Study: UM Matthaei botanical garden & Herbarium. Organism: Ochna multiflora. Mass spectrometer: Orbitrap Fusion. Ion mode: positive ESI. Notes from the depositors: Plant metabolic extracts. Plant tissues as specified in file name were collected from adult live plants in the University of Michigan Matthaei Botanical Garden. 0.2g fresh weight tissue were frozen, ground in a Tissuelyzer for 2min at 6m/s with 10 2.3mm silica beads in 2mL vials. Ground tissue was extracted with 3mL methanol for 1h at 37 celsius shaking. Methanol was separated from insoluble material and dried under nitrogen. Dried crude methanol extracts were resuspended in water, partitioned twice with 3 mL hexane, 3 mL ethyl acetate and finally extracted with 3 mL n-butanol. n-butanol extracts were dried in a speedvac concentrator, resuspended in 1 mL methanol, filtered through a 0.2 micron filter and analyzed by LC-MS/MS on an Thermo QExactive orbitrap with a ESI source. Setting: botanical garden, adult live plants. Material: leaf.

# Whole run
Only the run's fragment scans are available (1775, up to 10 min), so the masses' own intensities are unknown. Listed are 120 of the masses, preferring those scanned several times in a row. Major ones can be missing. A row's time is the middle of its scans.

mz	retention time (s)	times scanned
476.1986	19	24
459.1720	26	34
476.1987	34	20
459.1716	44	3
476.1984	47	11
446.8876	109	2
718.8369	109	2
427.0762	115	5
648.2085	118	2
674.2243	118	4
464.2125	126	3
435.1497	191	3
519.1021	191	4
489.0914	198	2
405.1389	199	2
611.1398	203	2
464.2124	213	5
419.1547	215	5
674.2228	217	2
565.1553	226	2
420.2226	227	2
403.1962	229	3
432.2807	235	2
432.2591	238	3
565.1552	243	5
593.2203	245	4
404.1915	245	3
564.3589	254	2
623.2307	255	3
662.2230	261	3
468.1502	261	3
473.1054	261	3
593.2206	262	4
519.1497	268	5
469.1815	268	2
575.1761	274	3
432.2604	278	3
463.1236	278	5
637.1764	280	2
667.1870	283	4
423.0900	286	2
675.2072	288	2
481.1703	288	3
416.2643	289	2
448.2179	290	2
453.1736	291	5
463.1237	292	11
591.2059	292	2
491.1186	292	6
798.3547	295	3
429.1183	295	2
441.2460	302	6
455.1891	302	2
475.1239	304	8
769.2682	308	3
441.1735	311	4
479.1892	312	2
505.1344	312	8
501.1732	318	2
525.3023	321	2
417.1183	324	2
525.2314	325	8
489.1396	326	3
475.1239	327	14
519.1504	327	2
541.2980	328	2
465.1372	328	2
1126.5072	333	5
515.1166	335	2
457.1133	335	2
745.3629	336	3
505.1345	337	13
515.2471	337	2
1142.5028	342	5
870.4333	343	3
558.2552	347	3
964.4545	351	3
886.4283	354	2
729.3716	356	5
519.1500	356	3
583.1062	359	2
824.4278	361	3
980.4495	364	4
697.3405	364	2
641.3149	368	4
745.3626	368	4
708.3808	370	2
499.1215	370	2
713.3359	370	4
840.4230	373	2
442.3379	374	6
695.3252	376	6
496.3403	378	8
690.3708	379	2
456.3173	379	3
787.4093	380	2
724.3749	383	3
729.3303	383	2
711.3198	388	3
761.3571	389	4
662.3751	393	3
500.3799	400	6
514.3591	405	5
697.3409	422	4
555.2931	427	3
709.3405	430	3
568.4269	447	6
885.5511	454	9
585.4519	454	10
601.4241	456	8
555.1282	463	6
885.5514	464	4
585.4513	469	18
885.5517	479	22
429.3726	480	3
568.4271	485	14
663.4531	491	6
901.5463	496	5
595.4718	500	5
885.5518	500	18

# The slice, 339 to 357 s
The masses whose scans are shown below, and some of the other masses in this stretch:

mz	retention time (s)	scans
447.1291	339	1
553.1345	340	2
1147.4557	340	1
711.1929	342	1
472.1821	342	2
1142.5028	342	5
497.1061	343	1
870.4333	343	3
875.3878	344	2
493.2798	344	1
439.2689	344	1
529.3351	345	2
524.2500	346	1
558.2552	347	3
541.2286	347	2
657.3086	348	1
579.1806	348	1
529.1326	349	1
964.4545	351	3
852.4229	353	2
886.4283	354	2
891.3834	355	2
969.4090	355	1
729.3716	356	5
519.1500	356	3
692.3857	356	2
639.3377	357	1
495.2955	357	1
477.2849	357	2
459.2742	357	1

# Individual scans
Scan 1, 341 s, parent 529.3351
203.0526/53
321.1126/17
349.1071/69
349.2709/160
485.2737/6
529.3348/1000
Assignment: Ion formula probably C26H50NaO9+.
Peaks: 529.3348: C26H50NaO9+ (precursor); 349.2709: C20H38NaO3+; 203.0526: C6H12NaO6+

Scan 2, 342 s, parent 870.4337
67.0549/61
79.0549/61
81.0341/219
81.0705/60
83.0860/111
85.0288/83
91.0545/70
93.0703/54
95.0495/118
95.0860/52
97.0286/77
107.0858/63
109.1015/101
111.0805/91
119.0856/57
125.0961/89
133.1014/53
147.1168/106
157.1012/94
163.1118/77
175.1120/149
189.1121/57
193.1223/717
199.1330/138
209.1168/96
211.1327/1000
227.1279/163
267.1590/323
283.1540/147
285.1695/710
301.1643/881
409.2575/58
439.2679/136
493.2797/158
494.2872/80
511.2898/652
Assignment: Ion formula probably C39H68NO20+.
Peaks: 511.2898: C27H43O9+; 493.2797: C27H41O8+; 301.1643: C15H25O6+; 285.1695: C15H25O5+; 283.1540: C15H23O5+; 267.1590: C15H23O4+; 227.1279: C12H19O4+; 211.1327: C12H19O3+; 209.1168: C12H17O3+; 199.1330: C11H19O3+; 193.1223: C12H17O2+; 189.1121: C9H17O4+; 175.1120: C12H15O+; 163.1118: C11H15O+; 157.1012: C12H13+; 147.1168: C11H15+; 133.1014: C10H13+; 125.0961: C8H13O+; 119.0856: C9H11+; 111.0805: C7H11O+; 109.1015: C8H13+; 107.0858: C8H11+; 97.0286: C5H5O2+; 95.0860: C7H11+; 95.0495: C6H7O+; 93.0703: C7H9+; 91.0545: C7H7+; 85.0288: C4H5O2+; 83.0860: C6H11+; 81.0705: C6H9+; 81.0341: C5H5O+; 79.0549: C6H7+; 67.0549: C5H7+

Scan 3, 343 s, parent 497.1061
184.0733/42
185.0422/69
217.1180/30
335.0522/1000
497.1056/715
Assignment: Ion formula probably C23H22NaO11+.
Ranked candidates for C23H22O11 [M+Na]+: COc1ccc2c(OC3OC(CO)C(O)C(O)C3O)c(OC(=O)c3ccccc3)c(=O)oc2c1 (0.12); CC(=O)Oc1ccc(-c2coc3cc(OC4OC(CO)C(O)C(O)C4O)cc(O)c3c2=O)cc1 (0.04); not listed (0.84)
Peaks: 497.1056: C23H22NaO11+ (precursor); 335.0522: C17H12NaO6+; 185.0422: C6H10NaO5+

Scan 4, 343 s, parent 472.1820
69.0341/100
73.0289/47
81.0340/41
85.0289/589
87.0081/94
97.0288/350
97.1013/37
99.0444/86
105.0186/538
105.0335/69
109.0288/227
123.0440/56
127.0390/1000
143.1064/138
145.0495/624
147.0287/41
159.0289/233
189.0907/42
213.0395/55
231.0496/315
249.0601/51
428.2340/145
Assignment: C21H30NO11+; most likely C21H26O11 as [M+NH4]+. No structure assigned.
Peaks: 249.0601: C9H13O8+; 231.0496: C9H11O7+; 213.0395: C9H9O6+; 189.0907: C12H13O2+; 159.0289: C6H7O5+; 147.0287: C5H7O5+; 145.0495: C6H9O4+; 143.1064: C8H15O2+; 127.0390: C6H7O3+; 123.0440: C7H7O2+; 109.0288: C6H5O2+; 105.0335: C7H5O+; 105.0186: C3H5O4+; 99.0444: C5H7O2+; 97.0288: C5H5O2+; 87.0081: C3H3O3+; 85.0289: C4H5O2+; 81.0340: C5H5O+; 73.0289: C3H5O2+; 69.0341: C4H5O+

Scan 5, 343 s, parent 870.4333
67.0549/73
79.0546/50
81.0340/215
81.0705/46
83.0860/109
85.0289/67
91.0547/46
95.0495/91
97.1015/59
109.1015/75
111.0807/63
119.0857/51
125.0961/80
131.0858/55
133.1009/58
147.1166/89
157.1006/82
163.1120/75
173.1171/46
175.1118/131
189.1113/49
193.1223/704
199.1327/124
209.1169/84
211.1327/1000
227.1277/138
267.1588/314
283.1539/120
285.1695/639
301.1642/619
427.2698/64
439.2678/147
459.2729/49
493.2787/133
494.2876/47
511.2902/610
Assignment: Ion formula probably C39H68NO20+.
Peaks: 511.2902: C27H43O9+; 493.2787: C27H41O8+; 427.2698: C23H39O7+; 301.1642: C15H25O6+; 285.1695: C15H25O5+; 283.1539: C15H23O5+; 267.1588: C15H23O4+; 227.1277: C12H19O4+; 211.1327: C12H19O3+; 209.1169: C12H17O3+; 199.1327: C11H19O3+; 193.1223: C12H17O2+; 175.1118: C12H15O+; 173.1171: C9H17O3+; 163.1120: C11H15O+; 157.1006: C12H13+; 147.1166: C11H15+; 133.1009: C10H13+; 131.0858: C10H11+; 125.0961: C8H13O+; 119.0857: C9H11+; 111.0807: C7H11O+; 109.1015: C8H13+; 97.1015: C7H13+; 95.0495: C6H7O+; 91.0547: C7H7+; 85.0289: C4H5O2+; 83.0860: C6H11+; 81.0705: C6H9+; 81.0340: C5H5O+; 79.0546: C6H7+; 67.0549: C5H7+

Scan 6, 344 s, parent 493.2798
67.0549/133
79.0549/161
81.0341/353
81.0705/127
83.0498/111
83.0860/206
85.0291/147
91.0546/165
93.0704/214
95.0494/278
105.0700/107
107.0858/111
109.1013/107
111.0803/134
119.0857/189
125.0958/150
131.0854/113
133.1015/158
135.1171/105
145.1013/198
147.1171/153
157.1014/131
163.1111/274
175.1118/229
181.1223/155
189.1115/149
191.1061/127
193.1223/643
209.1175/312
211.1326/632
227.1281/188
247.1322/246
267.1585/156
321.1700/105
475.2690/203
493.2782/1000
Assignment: Ion formula probably C27H41O8+.
Peaks: 493.2782: C27H41O8+ (precursor); 475.2690: C27H39O7+; 321.1700: C18H25O5+; 227.1281: C12H19O4+; 211.1326: C12H19O3+; 209.1175: C12H17O3+; 193.1223: C12H17O2+; 181.1223: C11H17O2+; 175.1118: C12H15O+; 163.1111: C11H15O+; 157.1014: C12H13+; 147.1171: C11H15+; 145.1013: C11H13+; 135.1171: C10H15+; 133.1015: C10H13+; 131.0854: C10H11+; 125.0958: C8H13O+; 119.0857: C9H11+; 111.0803: C7H11O+; 109.1013: C8H13+; 107.0858: C8H11+; 105.0700: C8H9+; 95.0494: C6H7O+; 93.0704: C7H9+; 91.0546: C7H7+; 85.0291: C4H5O2+; 83.0860: C6H11+; 83.0498: C5H7O+; 81.0705: C6H9+; 81.0341: C5H5O+; 79.0549: C6H7+; 67.0549: C5H7+

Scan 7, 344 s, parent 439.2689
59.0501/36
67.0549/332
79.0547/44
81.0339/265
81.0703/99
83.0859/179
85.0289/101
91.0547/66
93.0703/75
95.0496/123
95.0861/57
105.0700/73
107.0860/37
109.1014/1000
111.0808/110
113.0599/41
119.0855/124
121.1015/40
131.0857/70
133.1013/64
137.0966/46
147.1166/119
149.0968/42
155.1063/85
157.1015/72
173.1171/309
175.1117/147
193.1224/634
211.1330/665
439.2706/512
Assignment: C24H39O7+; most likely C24H38O7 as [M+H]+. No structure assigned.
Peaks: 439.2706: C24H39O7+ (precursor); 211.1330: C12H19O3+; 193.1224: C12H17O2+; 175.1117: C12H15O+; 173.1171: C9H17O3+; 157.1015: C12H13+; 155.1063: C9H15O2+; 149.0968: C10H13O+; 147.1166: C11H15+; 137.0966: C9H13O+; 133.1013: C10H13+; 131.0857: C10H11+; 121.1015: C9H13+; 119.0855: C9H11+; 113.0599: C6H9O2+; 111.0808: C7H11O+; 109.1014: C8H13+; 105.0700: C8H9+; 95.0861: C7H11+; 95.0496: C6H7O+; 93.0703: C7H9+; 91.0547: C7H7+; 85.0289: C4H5O2+; 83.0859: C6H11+; 81.0703: C6H9+; 81.0339: C5H5O+; 79.0547: C6H7+; 67.0549: C5H7+

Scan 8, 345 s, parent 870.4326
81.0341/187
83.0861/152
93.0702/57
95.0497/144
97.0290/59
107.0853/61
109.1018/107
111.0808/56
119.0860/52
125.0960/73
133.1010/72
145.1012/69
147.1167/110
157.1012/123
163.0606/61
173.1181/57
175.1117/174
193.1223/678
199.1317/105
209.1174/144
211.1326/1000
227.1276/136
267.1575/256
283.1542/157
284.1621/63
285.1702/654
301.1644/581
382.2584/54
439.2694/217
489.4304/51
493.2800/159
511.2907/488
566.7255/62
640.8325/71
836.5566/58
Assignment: Ion formula probably C39H68NO20+.
Peaks: 511.2907: C27H43O9+; 493.2800: C27H41O8+; 489.4304: C32H57O3+; 439.2694: C24H39O7+; 382.2584: C21H36NO5+; 301.1644: C15H25O6+; 285.1702: C15H25O5+; 283.1542: C15H23O5+; 227.1276: C12H19O4+; 211.1326: C12H19O3+; 209.1174: C12H17O3+; 193.1223: C12H17O2+; 175.1117: C12H15O+; 173.1181: C9H17O3+; 163.0606: C6H11O5+; 157.1012: C12H13+; 147.1167: C11H15+; 145.1012: C11H13+; 133.1010: C10H13+; 125.0960: C8H13O+; 119.0860: C9H11+; 111.0808: C7H11O+; 109.1018: C8H13+; 107.0853: C8H11+; 97.0290: C5H5O2+; 95.0497: C6H7O+; 93.0702: C7H9+; 83.0861: C6H11+; 81.0341: C5H5O+

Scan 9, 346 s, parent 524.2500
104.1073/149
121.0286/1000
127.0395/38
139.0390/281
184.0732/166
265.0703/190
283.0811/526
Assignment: Candidate ion formulas, none certain: C26H38NO10+ 0.55. Under C26H38NO10+: fragment formulas: 283.0811 C13H15O7+, 265.0703 C13H13O6+, 139.0390 C7H7O3+, 121.0286 C7H5O2+.

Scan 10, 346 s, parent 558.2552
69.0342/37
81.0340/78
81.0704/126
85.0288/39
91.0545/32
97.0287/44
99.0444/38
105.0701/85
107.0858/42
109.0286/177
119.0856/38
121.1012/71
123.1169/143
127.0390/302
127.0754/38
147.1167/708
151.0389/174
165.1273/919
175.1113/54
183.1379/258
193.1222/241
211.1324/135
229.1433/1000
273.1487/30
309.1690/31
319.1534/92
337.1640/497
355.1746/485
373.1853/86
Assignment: Ion formula probably C26H40NO12+. Another ion of the same compound would help confirm this.
Peaks: 373.1853: C18H29O8+; 355.1746: C18H27O7+; 337.1640: C18H25O6+; 319.1534: C18H23O5+; 229.1433: C12H21O4+; 211.1324: C12H19O3+; 193.1222: C12H17O2+; 183.1379: C11H19O2+; 175.1113: C12H15O+; 165.1273: C11H17O+; 151.0389: C8H7O3+; 147.1167: C11H15+; 127.0390: C6H7O3+; 123.1169: C9H15+; 121.1012: C9H13+; 109.0286: C6H5O2+; 107.0858: C8H11+; 105.0701: C8H9+; 97.0287: C5H5O2+; 81.0704: C6H9+; 81.0340: C5H5O+

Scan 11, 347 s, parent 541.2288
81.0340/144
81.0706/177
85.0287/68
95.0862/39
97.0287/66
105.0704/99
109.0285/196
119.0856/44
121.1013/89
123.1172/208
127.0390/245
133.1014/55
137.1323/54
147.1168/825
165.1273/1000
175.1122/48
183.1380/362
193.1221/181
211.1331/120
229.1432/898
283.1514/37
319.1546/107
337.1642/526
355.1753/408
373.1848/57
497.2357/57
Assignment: Ion formula probably C26H37O12+.
Peaks: 355.1753: C18H27O7+; 337.1642: C18H25O6+; 319.1546: C18H23O5+; 229.1432: C12H21O4+; 211.1331: C12H19O3+; 193.1221: C12H17O2+; 183.1380: C11H19O2+; 175.1122: C12H15O+; 165.1273: C11H17O+; 147.1168: C11H15+; 137.1323: C10H17+; 133.1014: C10H13+; 127.0390: C6H7O3+; 123.1172: C9H15+; 121.1013: C9H13+; 119.0856: C9H11+; 109.0285: C6H5O2+; 105.0704: C8H9+; 97.0287: C5H5O2+; 85.0287: C4H5O2+; 81.0706: C6H9+; 81.0340: C5H5O+

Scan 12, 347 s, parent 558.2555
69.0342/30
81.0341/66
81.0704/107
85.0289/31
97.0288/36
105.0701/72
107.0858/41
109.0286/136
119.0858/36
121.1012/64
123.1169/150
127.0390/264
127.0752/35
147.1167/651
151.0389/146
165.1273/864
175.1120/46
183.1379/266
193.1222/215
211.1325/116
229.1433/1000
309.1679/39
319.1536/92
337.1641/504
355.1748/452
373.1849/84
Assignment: Candidate ion formulas, none certain: C26H40NO12+ 0.55; C27H44NO7S2+ 0.12. Top candidate: [M+NH4]+ of C26H36O12. Under C26H40NO12+: fragments: 355.1748 C18H27O7+, 337.1641 C18H25O6+, 319.1536 C18H23O5+, 229.1433 C12H21O4+, 211.1325 C12H19O3+, 193.1222 C12H17O2+, 183.1379 C11H19O2+, 175.1120 C12H15O+, 165.1273 C11H17O+, 151.0389 C8H7O3+, 147.1167 C11H15+, 127.0390 C6H7O3+, 123.1169 C9H15+, 121.1012 C9H13+, 109.0286 C6H5O2+, 107.0858 C8H11+, 105.0701 C8H9+, 81.0704 C6H9+, 81.0341 C5H5O+.

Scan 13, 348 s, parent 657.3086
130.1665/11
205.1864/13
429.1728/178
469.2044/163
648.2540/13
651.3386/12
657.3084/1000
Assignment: Candidate ion formulas, none certain: C36H49O9S+ 0.31.

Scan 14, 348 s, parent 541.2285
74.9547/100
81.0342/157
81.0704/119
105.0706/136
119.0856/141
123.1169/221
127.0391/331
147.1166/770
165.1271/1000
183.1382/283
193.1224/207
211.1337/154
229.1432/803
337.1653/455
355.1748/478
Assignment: Ion formula probably C26H37O12+.
Peaks: 355.1748: C18H27O7+; 337.1653: C18H25O6+; 229.1432: C12H21O4+; 211.1337: C12H19O3+; 193.1224: C12H17O2+; 183.1382: C11H19O2+; 165.1271: C11H17O+; 147.1166: C11H15+; 127.0391: C6H7O3+; 123.1169: C9H15+; 119.0856: C9H11+; 105.0706: C8H9+; 81.0704: C6H9+; 81.0342: C5H5O+

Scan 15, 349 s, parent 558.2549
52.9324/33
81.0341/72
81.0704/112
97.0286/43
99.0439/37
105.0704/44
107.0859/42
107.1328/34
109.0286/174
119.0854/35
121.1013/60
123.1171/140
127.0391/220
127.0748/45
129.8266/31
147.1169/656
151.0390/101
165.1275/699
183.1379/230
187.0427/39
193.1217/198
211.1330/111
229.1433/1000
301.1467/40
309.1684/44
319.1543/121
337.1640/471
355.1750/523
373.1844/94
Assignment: Ion formula probably C26H40NO12+. Another ion of the same compound would help confirm this.
Peaks: 355.1750: C18H27O7+; 337.1640: C18H25O6+; 319.1543: C18H23O5+; 229.1433: C12H21O4+; 211.1330: C12H19O3+; 183.1379: C11H19O2+; 165.1275: C11H17O+; 151.0390: C8H7O3+; 147.1169: C11H15+; 127.0748: C7H11O2+; 127.0391: C6H7O3+; 123.1171: C9H15+; 121.1013: C9H13+; 109.0286: C6H5O2+; 107.0859: C8H11+; 105.0704: C8H9+; 97.0286: C5H5O2+; 81.0704: C6H9+; 81.0341: C5H5O+

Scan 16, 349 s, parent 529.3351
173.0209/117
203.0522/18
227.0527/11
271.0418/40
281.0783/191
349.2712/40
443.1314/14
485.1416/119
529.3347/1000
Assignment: Ion formula probably C26H50NaO9+. A better scan would help confirm this.

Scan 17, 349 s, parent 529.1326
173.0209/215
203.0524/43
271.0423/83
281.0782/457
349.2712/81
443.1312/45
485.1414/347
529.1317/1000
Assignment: C24H26NaO12+; most likely C24H26O12 as [M+Na]+. No structure assigned.
Peaks: 529.1317: C24H26NaO12+ (precursor); 485.1414: C23H26NaO10+; 443.1312: C21H24NaO9+; 281.0782: C15H14NaO4+; 271.0423: C9H12NaO8+; 203.0524: C6H12NaO6+; 173.0209: C8H6NaO3+

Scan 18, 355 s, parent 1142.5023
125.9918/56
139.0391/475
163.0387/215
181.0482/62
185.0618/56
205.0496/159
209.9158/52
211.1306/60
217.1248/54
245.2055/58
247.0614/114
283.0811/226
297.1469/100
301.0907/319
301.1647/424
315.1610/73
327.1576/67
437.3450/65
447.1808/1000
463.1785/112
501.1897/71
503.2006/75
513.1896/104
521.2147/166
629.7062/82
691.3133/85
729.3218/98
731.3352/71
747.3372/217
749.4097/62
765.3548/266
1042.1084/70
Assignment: Ion formula probably C52H81NNaO25+. Another ion of the same compound would help confirm this.
Peaks: 691.3133: C37H48NaO11+; 501.1897: C28H30NaO7+; 463.1785: C18H32NaO12+; 447.1808: C27H27O6+; 327.1576: C18H24NaO4+; 315.1610: C19H23O4+; 301.1647: C15H25O6+; 301.0907: C11H18NaO8+; 297.1469: C17H22NaO3+; 283.0811: C13H15O7+; 247.0614: C13H11O5+; 211.1306: C10H20NaO3+; 205.0496: C11H9O4+; 181.0482: C7H10NaO4+; 163.0387: C9H7O3+; 139.0391: C7H7O3+

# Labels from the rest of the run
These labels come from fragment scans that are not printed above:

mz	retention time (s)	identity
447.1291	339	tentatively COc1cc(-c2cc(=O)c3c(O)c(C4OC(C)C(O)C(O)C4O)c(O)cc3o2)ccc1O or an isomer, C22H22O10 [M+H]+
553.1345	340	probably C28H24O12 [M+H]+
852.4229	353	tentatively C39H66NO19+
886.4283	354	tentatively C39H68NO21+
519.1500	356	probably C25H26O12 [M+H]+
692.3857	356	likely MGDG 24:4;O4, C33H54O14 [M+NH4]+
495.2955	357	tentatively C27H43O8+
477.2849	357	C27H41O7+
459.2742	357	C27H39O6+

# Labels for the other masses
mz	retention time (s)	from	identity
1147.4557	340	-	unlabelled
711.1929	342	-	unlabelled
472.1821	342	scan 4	probably C21H26O11 [M+NH4]+
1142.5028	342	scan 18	tentatively C52H81NNaO25+
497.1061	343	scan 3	tentatively C23H22NaO11+
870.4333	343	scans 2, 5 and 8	tentatively C39H68NO20+
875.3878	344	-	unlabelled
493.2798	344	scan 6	tentatively C27H41O8+
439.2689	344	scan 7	probably C24H38O7 [M+H]+
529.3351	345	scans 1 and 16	tentatively C26H50NaO9+
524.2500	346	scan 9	unlabelled
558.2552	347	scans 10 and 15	tentatively C26H40NO12+
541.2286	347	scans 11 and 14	tentatively C26H37O12+
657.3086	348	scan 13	unlabelled
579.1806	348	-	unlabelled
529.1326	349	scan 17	probably C24H26O12 [M+Na]+
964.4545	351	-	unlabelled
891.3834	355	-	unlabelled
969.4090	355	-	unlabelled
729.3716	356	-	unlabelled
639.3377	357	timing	probably [M+H-2H2O]+ of the molecule that gives 692.3857 (likely MGDG 24:4;O4)

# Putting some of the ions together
- At 356 s, 2 masses probably come from one molecule, likely MGDG 24:4;O4 (C33H54O14): 692.3857 [M+NH4]+ and 639.3377 [M+H-2H2O]+.